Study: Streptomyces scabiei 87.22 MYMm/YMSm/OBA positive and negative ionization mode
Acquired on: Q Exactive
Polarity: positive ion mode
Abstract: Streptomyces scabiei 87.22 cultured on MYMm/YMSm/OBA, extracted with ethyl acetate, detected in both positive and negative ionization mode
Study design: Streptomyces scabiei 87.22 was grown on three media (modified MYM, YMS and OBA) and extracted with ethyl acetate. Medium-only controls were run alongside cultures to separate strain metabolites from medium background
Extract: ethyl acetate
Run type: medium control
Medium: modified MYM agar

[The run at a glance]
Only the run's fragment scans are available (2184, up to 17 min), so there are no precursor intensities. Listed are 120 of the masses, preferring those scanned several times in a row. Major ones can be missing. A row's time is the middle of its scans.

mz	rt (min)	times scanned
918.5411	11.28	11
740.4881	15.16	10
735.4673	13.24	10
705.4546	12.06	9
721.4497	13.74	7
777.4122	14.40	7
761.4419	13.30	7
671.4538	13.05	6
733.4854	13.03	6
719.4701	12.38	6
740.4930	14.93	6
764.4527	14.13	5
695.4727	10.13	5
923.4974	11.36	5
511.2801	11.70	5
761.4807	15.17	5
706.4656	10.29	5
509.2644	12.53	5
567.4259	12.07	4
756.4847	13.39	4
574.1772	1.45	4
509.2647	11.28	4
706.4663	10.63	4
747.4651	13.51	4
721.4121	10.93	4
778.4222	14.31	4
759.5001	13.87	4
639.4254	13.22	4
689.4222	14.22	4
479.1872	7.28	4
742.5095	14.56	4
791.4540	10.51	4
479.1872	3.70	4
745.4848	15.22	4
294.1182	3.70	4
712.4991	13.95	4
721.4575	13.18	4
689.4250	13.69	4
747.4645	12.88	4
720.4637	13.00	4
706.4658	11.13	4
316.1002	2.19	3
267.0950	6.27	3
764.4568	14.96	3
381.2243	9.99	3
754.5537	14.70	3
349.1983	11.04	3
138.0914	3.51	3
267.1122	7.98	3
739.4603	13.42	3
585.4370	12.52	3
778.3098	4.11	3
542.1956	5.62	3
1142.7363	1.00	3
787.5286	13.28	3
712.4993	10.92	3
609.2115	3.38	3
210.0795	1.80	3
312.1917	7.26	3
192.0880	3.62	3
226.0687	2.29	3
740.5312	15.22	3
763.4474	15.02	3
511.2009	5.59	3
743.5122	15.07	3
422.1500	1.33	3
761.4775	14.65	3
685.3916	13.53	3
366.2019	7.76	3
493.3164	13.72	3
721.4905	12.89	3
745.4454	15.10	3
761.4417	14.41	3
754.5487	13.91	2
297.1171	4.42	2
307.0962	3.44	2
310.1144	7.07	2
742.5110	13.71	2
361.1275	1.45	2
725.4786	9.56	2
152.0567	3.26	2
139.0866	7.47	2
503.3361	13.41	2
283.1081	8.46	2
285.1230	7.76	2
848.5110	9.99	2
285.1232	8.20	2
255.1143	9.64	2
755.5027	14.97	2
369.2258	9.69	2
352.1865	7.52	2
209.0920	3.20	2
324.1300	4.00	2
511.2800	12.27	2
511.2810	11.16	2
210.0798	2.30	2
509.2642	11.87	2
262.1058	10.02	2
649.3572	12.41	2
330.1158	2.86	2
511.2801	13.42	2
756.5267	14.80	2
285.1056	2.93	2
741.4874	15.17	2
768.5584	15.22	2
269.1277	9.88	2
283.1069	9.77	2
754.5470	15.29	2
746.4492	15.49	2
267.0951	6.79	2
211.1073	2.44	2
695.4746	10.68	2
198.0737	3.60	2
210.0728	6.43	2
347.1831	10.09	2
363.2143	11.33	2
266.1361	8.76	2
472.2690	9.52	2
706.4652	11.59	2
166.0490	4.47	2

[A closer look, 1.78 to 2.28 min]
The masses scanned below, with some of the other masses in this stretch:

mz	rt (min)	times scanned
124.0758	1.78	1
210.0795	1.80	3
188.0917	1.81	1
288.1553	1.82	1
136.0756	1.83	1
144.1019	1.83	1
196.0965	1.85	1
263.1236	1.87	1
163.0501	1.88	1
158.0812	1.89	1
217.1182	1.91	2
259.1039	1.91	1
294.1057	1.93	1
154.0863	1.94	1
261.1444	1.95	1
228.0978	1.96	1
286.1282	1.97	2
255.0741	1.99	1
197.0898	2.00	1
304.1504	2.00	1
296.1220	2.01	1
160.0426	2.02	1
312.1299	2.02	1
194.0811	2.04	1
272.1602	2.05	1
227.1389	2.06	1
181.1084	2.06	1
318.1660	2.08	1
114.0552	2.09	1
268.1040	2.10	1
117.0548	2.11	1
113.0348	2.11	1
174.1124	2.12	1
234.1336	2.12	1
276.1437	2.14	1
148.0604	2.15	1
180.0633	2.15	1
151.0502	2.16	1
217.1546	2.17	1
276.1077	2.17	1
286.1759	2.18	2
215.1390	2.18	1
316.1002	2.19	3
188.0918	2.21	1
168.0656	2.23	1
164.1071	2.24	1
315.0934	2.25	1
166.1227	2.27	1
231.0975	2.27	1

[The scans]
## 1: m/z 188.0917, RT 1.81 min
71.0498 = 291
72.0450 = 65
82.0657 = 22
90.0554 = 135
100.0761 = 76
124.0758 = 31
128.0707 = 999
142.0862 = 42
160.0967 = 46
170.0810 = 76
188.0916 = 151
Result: Likely formula C8H13NO4 ([M+H]+, ion C8H14NO4+). Estimated probability 0.75.
Annotated peaks:
- 71.0498 = C4H7O+
- 72.0450 = C3H6NO+
- 90.0554 = C3H8NO2+ (loss of C5H6O2)
- 100.0761 = C5H10NO+ (loss of C3H4O3)
- 128.0707 = C6H10NO2+ (loss of C2H4O2)
- 142.0862 = C7H12NO2+ (loss of CH2O2)
- 160.0967 = C7H14NO3+ (loss of CO)
- 170.0810 = C8H12NO3+ (loss of H2O)
- 188.0916 = C8H14NO4+ precursor

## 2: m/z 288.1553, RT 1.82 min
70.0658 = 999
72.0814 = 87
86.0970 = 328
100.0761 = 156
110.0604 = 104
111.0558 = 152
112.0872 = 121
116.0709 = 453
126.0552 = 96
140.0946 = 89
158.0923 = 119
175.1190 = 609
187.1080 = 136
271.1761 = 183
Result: Likely formula C12H21N3O5 ([M+H]+, ion C12H22N3O5+). Estimated probability 0.95.
Annotated peaks:
- 70.0658 = C4H8N+
- 72.0814 = C4H10N+
- 86.0970 = C5H12N+
- 100.0761 = C5H10NO+
- 110.0604 = C6H8NO+
- 111.0558 = C5H7N2O+
- 112.0872 = C5H10N3+
- 116.0709 = C5H10NO2+
- 126.0552 = C6H8NO2+
- 158.0923 = C6H12N3O2+
- 187.1080 = C8H15N2O3+

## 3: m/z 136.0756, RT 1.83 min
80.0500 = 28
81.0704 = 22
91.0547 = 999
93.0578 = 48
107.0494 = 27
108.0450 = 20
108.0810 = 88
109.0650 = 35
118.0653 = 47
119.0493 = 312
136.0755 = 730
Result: The ion is C8H10NO+. Estimated probability 1.00.
Annotated peaks:
- 91.0547 = C7H7+ (loss of CH3NO)
- 108.0810 = C7H10N+ (loss of CO)
- 118.0653 = C8H8N+ (loss of H2O)
- 119.0493 = C8H7O+ (loss of NH3)
- 136.0755 = C8H10NO+ precursor

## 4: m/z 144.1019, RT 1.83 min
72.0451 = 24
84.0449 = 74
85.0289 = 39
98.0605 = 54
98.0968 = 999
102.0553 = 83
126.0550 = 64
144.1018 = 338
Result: The ion is C7H14NO2+. Estimated probability 1.00.
Annotated peaks:
- 84.0449 = C4H6NO+ (loss of C3H8O)
- 98.0605 = C5H8NO+ (loss of C2H6O)
- 98.0968 = C6H12N+ (loss of CH2O2)
- 102.0553 = C4H8NO2+ (loss of C3H6)
- 144.1018 = C7H14NO2+ precursor

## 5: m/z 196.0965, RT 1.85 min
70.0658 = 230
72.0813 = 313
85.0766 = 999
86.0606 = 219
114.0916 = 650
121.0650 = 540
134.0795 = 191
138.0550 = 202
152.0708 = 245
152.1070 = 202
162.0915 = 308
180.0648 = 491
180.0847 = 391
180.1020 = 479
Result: The ion is C10H14NO3+. Estimated probability 0.98.
Annotated peaks:
- 70.0658 = C4H8N+
- 72.0813 = C4H10N+
- 86.0606 = C4H8NO+
- 114.0916 = C6H12NO+ (loss of C4H2O2)
- 121.0650 = C8H9O+ (loss of C2H5NO2)
- 138.0550 = C7H8NO2+ (loss of C3H6O)
- 152.0708 = C8H10NO2+ (loss of C2H4O)
- 152.1070 = C9H14NO+ (loss of CO2)
- 180.0648 = C9H10NO3+ (loss of CH4)

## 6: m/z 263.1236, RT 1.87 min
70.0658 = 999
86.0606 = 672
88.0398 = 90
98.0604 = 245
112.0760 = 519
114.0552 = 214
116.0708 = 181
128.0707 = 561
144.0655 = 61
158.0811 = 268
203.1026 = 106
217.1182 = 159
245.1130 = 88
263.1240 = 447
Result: Likely formula C10H18N2O6 ([M+H]+, ion C10H19N2O6+). Estimated probability 0.99. Class: Carboxylic acids and derivatives.
Annotated peaks:
- 70.0658 = C4H8N+
- 86.0606 = C4H8NO+
- 88.0398 = C3H6NO2+
- 98.0604 = C5H8NO+
- 112.0760 = C6H10NO+
- 114.0552 = C5H8NO2+
- 116.0708 = C5H10NO2+
- 128.0707 = C6H10NO2+
- 144.0655 = C6H10NO3+
- 158.0811 = C7H12NO3+
- 203.1026 = C8H15N2O4+ (loss of C2H4O2)
- 217.1182 = C9H17N2O4+ (loss of CH2O2)
- 245.1130 = C10H17N2O5+ (loss of H2O)
- 263.1240 = C10H19N2O6+ precursor

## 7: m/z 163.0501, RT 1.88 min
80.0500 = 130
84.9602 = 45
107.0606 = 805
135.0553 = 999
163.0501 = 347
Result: The ion is C8H7N2O2+. Estimated probability 1.00.
Annotated peaks:
- 80.0500 = C5H6N+ (loss of C3HNO2)
- 107.0606 = C6H7N2+ (loss of C2O2)
- 135.0553 = C7H7N2O+ (loss of CO)
- 163.0501 = C8H7N2O2+ precursor

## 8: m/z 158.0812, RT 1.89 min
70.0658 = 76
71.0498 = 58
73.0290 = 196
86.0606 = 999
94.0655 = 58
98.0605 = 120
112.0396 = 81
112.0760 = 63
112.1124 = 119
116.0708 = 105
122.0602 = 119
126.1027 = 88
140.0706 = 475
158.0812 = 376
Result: The ion is C7H12NO3+. Possibly formed in the source. Estimated probability 1.00.
Annotated peaks:
- 70.0658 = C4H8N+ (loss of C3H4O3)
- 71.0498 = C4H7O+ (loss of C3H5NO2)
- 73.0290 = C3H5O2+ (loss of C4H7NO)
- 86.0606 = C4H8NO+ (loss of C3H4O2)
- 94.0655 = C6H8N+ (loss of CH2O2 + H2O)
- 98.0605 = C5H8NO+ (loss of C2H4O2)
- 112.0396 = C5H6NO2+ (loss of C2H6O)
- 112.0760 = C6H10NO+ (loss of CH2O2)
- 116.0708 = C5H10NO2+ (loss of C2H2O)
- 122.0602 = C7H8NO+ (loss of 2 H2O)
- 140.0706 = C7H10NO2+ (loss of H2O)
- 158.0812 = C7H12NO3+ precursor

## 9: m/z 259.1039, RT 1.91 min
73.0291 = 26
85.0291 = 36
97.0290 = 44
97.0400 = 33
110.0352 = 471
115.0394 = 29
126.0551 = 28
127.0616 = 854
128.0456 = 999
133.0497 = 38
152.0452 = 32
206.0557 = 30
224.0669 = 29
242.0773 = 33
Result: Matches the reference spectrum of Acadesine. Formula C9H14N4O5, ion [M+H]+, structure NC(=O)c1ncn(C2OC(CO)C(O)C2O)c1N. Class: Imidazole ribonucleosides and ribonucleotides.
Annotated peaks:
- 73.0291 = C3H5O2+
- 85.0291 = C4H5O2+
- 97.0290 = C5H5O2+
- 110.0352 = C4H4N3O+
- 115.0394 = C5H7O3+
- 127.0616 = C4H7N4O+ (*n1cnc(C(N)=O)c1N)
- 128.0456 = C4H6N3O2+
- 133.0497 = C5H9O4+ (*C1OC(CO)C(O)C1O)
- 152.0452 = C6H6N3O2+
- 206.0557 = C9H8N3O3+ (loss of 2 H2O + NH3)
- 224.0669 = C9H10N3O4+ (loss of H2O + NH3)
- 242.0773 = C9H12N3O5+ (loss of NH3)

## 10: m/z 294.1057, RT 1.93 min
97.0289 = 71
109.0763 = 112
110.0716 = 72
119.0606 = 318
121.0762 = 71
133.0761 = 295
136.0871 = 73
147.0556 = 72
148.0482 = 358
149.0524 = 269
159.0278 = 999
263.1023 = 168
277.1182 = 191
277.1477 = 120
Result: Precursor loses C6H10O4 to 148.0482. Low-mass fragments fit 136.0871 C7H10N3+, 133.0761 C8H9N2+, 121.0762 C7H9N2+, 119.0606 C7H7N2+, 110.0716 C5H8N3+, 109.0763 C6H9N2+, 97.0289 C5H5O2+.

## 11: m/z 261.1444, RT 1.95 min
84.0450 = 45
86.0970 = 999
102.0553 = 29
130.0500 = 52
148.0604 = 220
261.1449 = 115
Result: Likely Leu-Glu, CC(C)CC(N)C(=O)NC(CCC(=O)O)C(=O)O or a close isomer (C11H20N2O5, [M+H]+). Estimated probability 0.88. Class: Carboxylic acids and derivatives.
Annotated peaks:
- 84.0450 = C4H6NO+
- 86.0970 = C5H12N+
- 130.0500 = C5H8NO3+
- 148.0604 = C5H10NO4+
- 261.1449 = C11H21N2O5+ precursor

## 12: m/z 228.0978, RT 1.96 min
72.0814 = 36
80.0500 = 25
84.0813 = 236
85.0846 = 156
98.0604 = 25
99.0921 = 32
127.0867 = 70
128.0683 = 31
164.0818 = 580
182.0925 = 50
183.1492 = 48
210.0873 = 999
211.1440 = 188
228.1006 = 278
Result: Likely formula C9H13N3O4 ([M+H]+, ion C9H14N3O4+). Estimated probability 0.97.
Annotated peaks:
- 84.0813 = C5H10N+
- 127.0867 = C6H11N2O+
- 164.0818 = C8H10N3O+ (loss of CH2O2 + H2O)
- 182.0925 = C8H12N3O2+ (loss of CH2O2)
- 210.0873 = C9H12N3O3+ (loss of H2O)
- 228.1006 = C9H14N3O4+ precursor

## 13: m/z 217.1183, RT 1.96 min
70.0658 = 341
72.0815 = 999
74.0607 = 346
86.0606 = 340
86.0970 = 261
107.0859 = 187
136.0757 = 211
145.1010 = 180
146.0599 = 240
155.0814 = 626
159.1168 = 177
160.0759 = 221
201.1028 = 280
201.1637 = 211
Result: Likely formula C9H16N2O4 ([M+H]+, ion C9H17N2O4+). Estimated probability 0.95.
Annotated peaks:
- 70.0658 = C4H8N+
- 72.0815 = C4H10N+
- 74.0607 = C3H8NO+
- 86.0606 = C4H8NO+
- 86.0970 = C5H12N+
- 107.0859 = C8H11+
- 136.0757 = C8H10NO+
- 146.0599 = C9H8NO+
- 155.0814 = C7H11N2O2+ (loss of C2H6O2)

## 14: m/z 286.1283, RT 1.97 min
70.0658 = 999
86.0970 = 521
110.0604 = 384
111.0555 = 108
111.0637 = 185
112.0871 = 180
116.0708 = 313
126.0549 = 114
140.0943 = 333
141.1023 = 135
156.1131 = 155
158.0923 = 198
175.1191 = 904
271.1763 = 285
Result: The ion is C13H20NO6+. A better scan would help confirm this.

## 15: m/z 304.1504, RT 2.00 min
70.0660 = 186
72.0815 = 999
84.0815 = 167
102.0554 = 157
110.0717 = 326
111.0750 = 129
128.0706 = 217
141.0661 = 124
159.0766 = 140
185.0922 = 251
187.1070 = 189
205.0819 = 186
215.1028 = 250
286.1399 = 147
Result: Likely formula C12H21N3O6 ([M+H]+, ion C12H22N3O6+). Estimated probability 0.99.
Annotated peaks:
- 70.0660 = C4H8N+
- 72.0815 = C4H10N+
- 84.0815 = C5H10N+
- 102.0554 = C4H8NO2+
- 110.0717 = C5H8N3+
- 128.0706 = C6H10NO2+
- 141.0661 = C6H9N2O2+
- 159.0766 = C6H11N2O3+
- 185.0922 = C8H13N2O3+
- 205.0819 = C7H13N2O5+ (loss of C5H9NO)
- 215.1028 = C9H15N2O4+ (loss of C3H7NO2)
- 286.1399 = C12H20N3O5+ (loss of H2O)

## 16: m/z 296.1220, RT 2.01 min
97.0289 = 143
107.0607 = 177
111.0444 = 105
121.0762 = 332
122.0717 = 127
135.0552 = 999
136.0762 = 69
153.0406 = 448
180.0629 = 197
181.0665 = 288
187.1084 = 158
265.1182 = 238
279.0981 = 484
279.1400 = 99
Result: Low-mass fragments fit 136.0762 C8H10NO+, 135.0552 C7H7N2O+, 122.0717 C6H8N3+, 121.0762 C7H9N2+, 111.0444 C6H7O2+, 107.0607 C6H7N2+, 97.0289 C5H5O2+.

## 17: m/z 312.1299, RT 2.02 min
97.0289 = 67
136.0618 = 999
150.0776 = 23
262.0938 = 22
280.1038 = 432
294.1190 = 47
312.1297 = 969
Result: Likely formula C12H17N5O5 ([M+H]+, ion C12H18N5O5+). Estimated probability 0.98.
Annotated peaks:
- 97.0289 = C5H5O2+
- 136.0618 = C5H6N5+
- 280.1038 = C11H14N5O4+ (loss of CH4O)
- 312.1297 = C12H18N5O5+ precursor

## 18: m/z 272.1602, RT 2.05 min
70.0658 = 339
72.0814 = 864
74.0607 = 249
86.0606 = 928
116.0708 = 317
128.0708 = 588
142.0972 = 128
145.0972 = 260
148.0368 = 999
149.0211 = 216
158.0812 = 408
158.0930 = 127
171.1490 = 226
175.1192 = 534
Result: Best ion formula, uncertain: C12H22N3O4+. Estimated probability 0.63.
Annotated peaks:
- 70.0658 = C4H8N+
- 72.0814 = C4H10N+
- 74.0607 = C3H8NO+
- 86.0606 = C4H8NO+
- 116.0708 = C5H10NO2+
- 128.0708 = C6H10NO2+
- 142.0972 = C6H12N3O+
- 145.0972 = C6H13N2O2+
- 158.0812 = C7H12NO3+
- 158.0930 = C6H12N3O2+
- 171.1490 = C9H19N2O+

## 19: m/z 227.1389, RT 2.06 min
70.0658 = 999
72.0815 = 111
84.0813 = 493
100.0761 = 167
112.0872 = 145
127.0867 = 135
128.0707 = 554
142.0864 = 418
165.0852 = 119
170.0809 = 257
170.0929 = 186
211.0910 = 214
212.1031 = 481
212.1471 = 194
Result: Likely formula C11H18N2O3 ([M+H]+, ion C11H19N2O3+). Estimated probability 0.76.
Annotated peaks:
- 70.0658 = C4H8N+
- 72.0815 = C4H10N+
- 84.0813 = C5H10N+
- 100.0761 = C5H10NO+
- 127.0867 = C6H11N2O+
- 128.0707 = C6H10NO2+ (loss of C5H9NO)
- 142.0864 = C7H12NO2+ (loss of C4H7NO)
- 170.0809 = C8H12NO3+ (loss of C3H7N)

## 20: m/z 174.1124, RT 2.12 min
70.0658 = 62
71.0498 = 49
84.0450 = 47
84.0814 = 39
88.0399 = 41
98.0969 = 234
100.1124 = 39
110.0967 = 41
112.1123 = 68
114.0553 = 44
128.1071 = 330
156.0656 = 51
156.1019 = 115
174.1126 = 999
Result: Likely formula C8H15NO3 ([M+H]+, ion C8H16NO3+). Estimated probability 0.81.
Annotated peaks:
- 70.0658 = C4H8N+
- 71.0498 = C4H7O+
- 84.0450 = C4H6NO+ (loss of C4H10O2)
- 84.0814 = C5H10N+ (loss of C3H6O3)
- 88.0399 = C3H6NO2+ (loss of C5H10O)
- 98.0969 = C6H12N+ (loss of C2H4O3)
- 100.1124 = C6H14N+ (loss of C2H2O3)
- 110.0967 = C7H12N+ (loss of CH2O2 + H2O)
- 112.1123 = C7H14N+ (loss of CH2O3)
- 114.0553 = C5H8NO2+ (loss of C3H8O)
- 128.1071 = C7H14NO+ (loss of CH2O2)
- 156.1019 = C8H14NO2+ (loss of H2O)
- 174.1126 = C8H16NO3+ precursor

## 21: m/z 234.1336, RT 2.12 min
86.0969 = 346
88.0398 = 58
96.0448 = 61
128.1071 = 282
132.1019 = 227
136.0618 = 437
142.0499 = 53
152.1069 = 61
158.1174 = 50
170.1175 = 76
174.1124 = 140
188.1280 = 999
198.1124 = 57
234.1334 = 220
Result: Likely formula C10H19NO5 ([M+H]+, ion C10H20NO5+). Estimated probability 0.95. Class: Carboxylic acids and derivatives.
Annotated peaks:
- 86.0969 = C5H12N+
- 88.0398 = C3H6NO2+
- 96.0448 = C5H6NO+
- 128.1071 = C7H14NO+
- 132.1019 = C6H14NO2+
- 152.1069 = C9H14NO+
- 158.1174 = C8H16NO2+ (loss of C2H4O3)
- 170.1175 = C9H16NO2+ (loss of CH2O2 + H2O)
- 174.1124 = C8H16NO3+ (loss of C2H4O2)
- 188.1280 = C9H18NO3+ (loss of CH2O2)
- 198.1124 = C10H16NO3+ (loss of 2 H2O)
- 234.1334 = C10H20NO5+ precursor
Ranked candidates for C10H19NO5 [M+H]+:
- CC(C)CC(NCC(O)CC(=O)O)C(=O)O (in silico): 0.16
- CC(C)CC(NCCC(O)C(=O)O)C(=O)O: 0.11
- other: 0.73

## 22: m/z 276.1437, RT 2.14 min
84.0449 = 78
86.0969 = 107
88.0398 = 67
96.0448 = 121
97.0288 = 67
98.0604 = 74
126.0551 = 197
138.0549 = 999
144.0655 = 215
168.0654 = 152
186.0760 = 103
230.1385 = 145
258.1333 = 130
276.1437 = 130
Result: The ion is C12H22NO6+. Estimated probability 1.00.
Annotated peaks:
- 84.0449 = C4H6NO+
- 86.0969 = C5H12N+
- 88.0398 = C3H6NO2+
- 96.0448 = C5H6NO+
- 97.0288 = C5H5O2+
- 98.0604 = C5H8NO+
- 126.0551 = C6H8NO2+
- 138.0549 = C7H8NO2+
- 144.0655 = C6H10NO3+
- 186.0760 = C8H12NO4+ (loss of C4H10O2)
- 230.1385 = C11H20NO4+ (loss of CH2O2)
- 258.1333 = C12H20NO5+ (loss of H2O)
- 276.1437 = C12H22NO6+ precursor
Ranked candidates:
- CC(=O)NC1C(OC2CCC2)OC(CO)C(O)C1O as [M+H]+: 0.18
- CC(C)CC(NC(C=O)C(O)C(O)C(O)CO)C(=O)O as [M+H-H2O]+: 0.09
- other: 0.73

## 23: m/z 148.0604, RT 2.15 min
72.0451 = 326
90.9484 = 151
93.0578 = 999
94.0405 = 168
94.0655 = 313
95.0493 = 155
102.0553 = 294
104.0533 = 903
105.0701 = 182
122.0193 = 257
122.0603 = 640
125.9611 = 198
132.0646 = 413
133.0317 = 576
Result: Likely formula C5H9NO4 ([M+H]+, ion C5H10NO4+). Much of the strong signal is not assigned to this ion.

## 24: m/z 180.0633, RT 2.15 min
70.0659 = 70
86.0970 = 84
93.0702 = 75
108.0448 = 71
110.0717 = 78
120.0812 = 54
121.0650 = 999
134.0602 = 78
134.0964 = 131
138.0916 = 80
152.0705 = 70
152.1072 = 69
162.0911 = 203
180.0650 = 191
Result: The ion is C7H11NNaO3+. Another ion of the same compound would help confirm this.

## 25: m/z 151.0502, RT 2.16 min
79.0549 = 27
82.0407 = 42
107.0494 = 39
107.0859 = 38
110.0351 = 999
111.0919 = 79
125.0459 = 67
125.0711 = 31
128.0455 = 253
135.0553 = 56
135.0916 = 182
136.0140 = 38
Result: The ion is C7H7N2O2+. A better scan would help confirm this.

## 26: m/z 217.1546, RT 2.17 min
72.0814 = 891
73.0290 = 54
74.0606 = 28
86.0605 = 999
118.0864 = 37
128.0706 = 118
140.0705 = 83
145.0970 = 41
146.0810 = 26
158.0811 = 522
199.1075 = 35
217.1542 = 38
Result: Likely formula C10H20N2O3 ([M+H]+, ion C10H21N2O3+). Estimated probability 0.97. Class: Carboxylic acids and derivatives.
Annotated peaks:
- 72.0814 = C4H10N+
- 73.0290 = C3H5O2+
- 86.0605 = C4H8NO+
- 128.0706 = C6H10NO2+ (loss of C4H11NO)
- 140.0705 = C7H10NO2+
- 145.0970 = C6H13N2O2+ (loss of C4H8O)
- 158.0811 = C7H12NO3+ (loss of C3H9N)
- 217.1542 = C10H21N2O3+ precursor

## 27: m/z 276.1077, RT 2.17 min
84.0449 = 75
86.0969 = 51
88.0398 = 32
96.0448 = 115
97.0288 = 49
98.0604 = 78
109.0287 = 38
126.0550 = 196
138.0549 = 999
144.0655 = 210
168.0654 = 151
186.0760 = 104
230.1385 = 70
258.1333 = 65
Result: The ion is C11H18NO7+. Estimated probability 1.00. Class: Organooxygen compounds.
Annotated peaks:
- 84.0449 = C4H6NO+
- 86.0969 = C5H12N+
- 96.0448 = C5H6NO+
- 97.0288 = C5H5O2+
- 98.0604 = C5H8NO+
- 126.0550 = C6H8NO2+
- 138.0549 = C7H8NO2+
- 144.0655 = C6H10NO3+
- 168.0654 = C8H10NO3+
- 186.0760 = C8H12NO4+ (loss of C3H6O3)

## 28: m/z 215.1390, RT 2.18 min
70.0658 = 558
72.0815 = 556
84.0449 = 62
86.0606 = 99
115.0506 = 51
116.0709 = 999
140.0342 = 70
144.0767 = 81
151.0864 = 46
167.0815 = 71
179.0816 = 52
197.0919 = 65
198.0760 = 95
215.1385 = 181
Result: Likely formula C10H18N2O3 ([M+H]+, ion C10H19N2O3+). Estimated probability 0.98. Class: Carboxylic acids and derivatives.
Annotated peaks:
- 70.0658 = C4H8N+
- 72.0815 = C4H10N+
- 84.0449 = C4H6NO+
- 86.0606 = C4H8NO+
- 115.0506 = C4H7N2O2+
- 116.0709 = C5H10NO2+ (loss of C5H9NO)
- 151.0864 = C8H11N2O+
- 167.0815 = C8H11N2O2+
- 215.1385 = C10H19N2O3+ precursor

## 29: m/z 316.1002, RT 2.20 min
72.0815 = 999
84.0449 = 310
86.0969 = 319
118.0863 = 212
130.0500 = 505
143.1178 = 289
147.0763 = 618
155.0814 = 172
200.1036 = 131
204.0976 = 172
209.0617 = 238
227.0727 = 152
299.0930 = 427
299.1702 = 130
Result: Best ion formula, uncertain: C11H19NNaO8+.

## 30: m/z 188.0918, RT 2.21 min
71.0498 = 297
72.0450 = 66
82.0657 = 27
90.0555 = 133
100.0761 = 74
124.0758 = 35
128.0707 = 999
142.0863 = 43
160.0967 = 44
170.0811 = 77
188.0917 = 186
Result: Likely formula C8H13NO4 ([M+H]+, ion C8H14NO4+). Estimated probability 0.75.
Annotated peaks:
- 71.0498 = C4H7O+
- 72.0450 = C3H6NO+
- 90.0555 = C3H8NO2+ (loss of C5H6O2)
- 100.0761 = C5H10NO+ (loss of C3H4O3)
- 128.0707 = C6H10NO2+ (loss of C2H4O2)
- 142.0863 = C7H12NO2+ (loss of CH2O2)
- 160.0967 = C7H14NO3+ (loss of CO)
- 170.0811 = C8H12NO3+ (loss of H2O)
- 188.0917 = C8H14NO4+ precursor

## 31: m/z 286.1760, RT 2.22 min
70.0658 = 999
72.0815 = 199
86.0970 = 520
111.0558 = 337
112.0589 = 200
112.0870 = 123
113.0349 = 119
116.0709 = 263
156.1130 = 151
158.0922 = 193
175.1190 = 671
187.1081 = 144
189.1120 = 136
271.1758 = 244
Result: Likely formula C13H23N3O4 ([M+H]+, ion C13H24N3O4+). Estimated probability 0.95.
Annotated peaks:
- 70.0658 = C4H8N+
- 72.0815 = C4H10N+
- 86.0970 = C5H12N+
- 111.0558 = C5H7N2O+
- 112.0870 = C5H10N3+
- 113.0349 = C4H5N2O2+
- 116.0709 = C5H10NO2+
- 156.1130 = C7H14N3O+
- 158.0922 = C6H12N3O2+
- 187.1081 = C8H15N2O3+ (loss of C5H9NO)
- 189.1120 = C9H17O4+ (loss of C4H7N3)

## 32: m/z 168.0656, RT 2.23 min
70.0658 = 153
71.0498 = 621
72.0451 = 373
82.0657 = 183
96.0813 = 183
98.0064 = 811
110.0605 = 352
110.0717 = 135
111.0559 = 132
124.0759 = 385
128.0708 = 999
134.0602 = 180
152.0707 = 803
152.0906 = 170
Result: The ion is C8H10NO3+. Estimated probability 0.98.
Annotated peaks:
- 70.0658 = C4H8N+ (loss of C4H2O3)
- 71.0498 = C4H7O+ (loss of C4H3NO2)
- 72.0451 = C3H6NO+ (loss of C5H4O2)
- 82.0657 = C5H8N+ (loss of C3H2O3)
- 96.0813 = C6H10N+ (loss of C2O3)
- 110.0605 = C6H8NO+ (loss of C2H2O2)
- 124.0759 = C7H10NO+ (loss of CO2)

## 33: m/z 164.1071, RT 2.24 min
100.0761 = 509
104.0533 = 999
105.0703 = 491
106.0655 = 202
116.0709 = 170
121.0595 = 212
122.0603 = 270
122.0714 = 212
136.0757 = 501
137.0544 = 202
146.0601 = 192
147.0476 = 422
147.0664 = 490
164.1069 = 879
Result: Best ion formula, uncertain: C10H14NO+. The call may need more than this one scan.

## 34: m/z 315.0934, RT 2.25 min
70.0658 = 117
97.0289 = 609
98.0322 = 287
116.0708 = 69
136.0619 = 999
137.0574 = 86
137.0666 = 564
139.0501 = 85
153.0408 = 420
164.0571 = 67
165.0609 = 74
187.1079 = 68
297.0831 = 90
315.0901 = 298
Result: Precursor loses C6H10O5 to 153.0408. Low-mass fragments fit 164.0571 C6H6N5O+, 139.0501 C6H7N2O2+, 136.0619 C5H6N5+, 116.0708 C5H10NO2+, 97.0289 C5H5O2+.

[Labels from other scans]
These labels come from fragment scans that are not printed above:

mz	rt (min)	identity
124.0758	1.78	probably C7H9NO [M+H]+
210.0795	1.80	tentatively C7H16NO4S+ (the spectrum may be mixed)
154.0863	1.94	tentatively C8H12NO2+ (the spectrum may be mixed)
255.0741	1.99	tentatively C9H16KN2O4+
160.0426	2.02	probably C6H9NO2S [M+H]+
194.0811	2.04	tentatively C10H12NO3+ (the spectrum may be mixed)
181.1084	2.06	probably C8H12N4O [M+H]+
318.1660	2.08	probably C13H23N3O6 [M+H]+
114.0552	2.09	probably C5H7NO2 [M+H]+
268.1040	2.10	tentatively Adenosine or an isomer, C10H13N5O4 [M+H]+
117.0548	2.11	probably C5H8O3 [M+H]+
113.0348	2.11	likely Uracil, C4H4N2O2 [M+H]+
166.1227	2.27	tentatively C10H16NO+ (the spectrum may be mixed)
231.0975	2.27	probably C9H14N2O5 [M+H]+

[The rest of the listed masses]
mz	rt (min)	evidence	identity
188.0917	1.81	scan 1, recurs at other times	probably C8H13NO4 [M+H]+ (perhaps background, or a peak's tail)
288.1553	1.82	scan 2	probably C12H21N3O5 [M+H]+
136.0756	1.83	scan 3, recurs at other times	C8H10NO+ (perhaps background, or a peak's tail)
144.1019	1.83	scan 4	C7H14NO2+
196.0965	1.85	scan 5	C10H14NO3+
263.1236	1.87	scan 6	probably C10H18N2O6 [M+H]+
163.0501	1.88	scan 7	C8H7N2O2+
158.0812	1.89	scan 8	C7H12NO3+
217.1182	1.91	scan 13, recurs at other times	probably C9H16N2O4 [M+H]+ (perhaps background, or a peak's tail)
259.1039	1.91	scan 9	putatively Acadesine, C9H14N4O5 [M+H]+
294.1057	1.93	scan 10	no label
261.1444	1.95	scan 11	likely Leu-Glu or an isomer, C11H20N2O5 [M+H]+
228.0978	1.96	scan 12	probably C9H13N3O4 [M+H]+
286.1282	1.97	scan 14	probably C13H20NO6+
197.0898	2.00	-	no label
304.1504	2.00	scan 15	probably C12H21N3O6 [M+H]+
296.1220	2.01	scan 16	no label
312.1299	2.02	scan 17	probably C12H17N5O5 [M+H]+
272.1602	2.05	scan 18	tentatively C12H22N3O4+
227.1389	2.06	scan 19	probably C11H18N2O3 [M+H]+
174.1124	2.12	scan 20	probably C8H15NO3 [M+H]+
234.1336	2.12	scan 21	probably C10H19NO5 [M+H]+
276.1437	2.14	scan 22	C12H22NO6+
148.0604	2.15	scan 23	probably C5H9NO4 [M+H]+ (the spectrum may be mixed)
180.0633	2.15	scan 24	probably C7H11NNaO3+
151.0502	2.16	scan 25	probably C7H7N2O2+
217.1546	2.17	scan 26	probably C10H20N2O3 [M+H]+
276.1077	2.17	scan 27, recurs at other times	C11H18NO7+ (perhaps background, or a peak's tail)
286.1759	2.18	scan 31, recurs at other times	probably C13H23N3O4 [M+H]+ (perhaps background, or a peak's tail)
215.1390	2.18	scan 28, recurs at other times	probably C10H18N2O3 [M+H]+ (perhaps background, or a peak's tail)
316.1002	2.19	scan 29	tentatively C11H19NNaO8+
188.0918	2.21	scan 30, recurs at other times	probably C8H13NO4 [M+H]+ (perhaps background, or a peak's tail)
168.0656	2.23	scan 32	C8H10NO3+
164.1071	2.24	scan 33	tentatively C10H14NO+
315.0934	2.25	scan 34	no label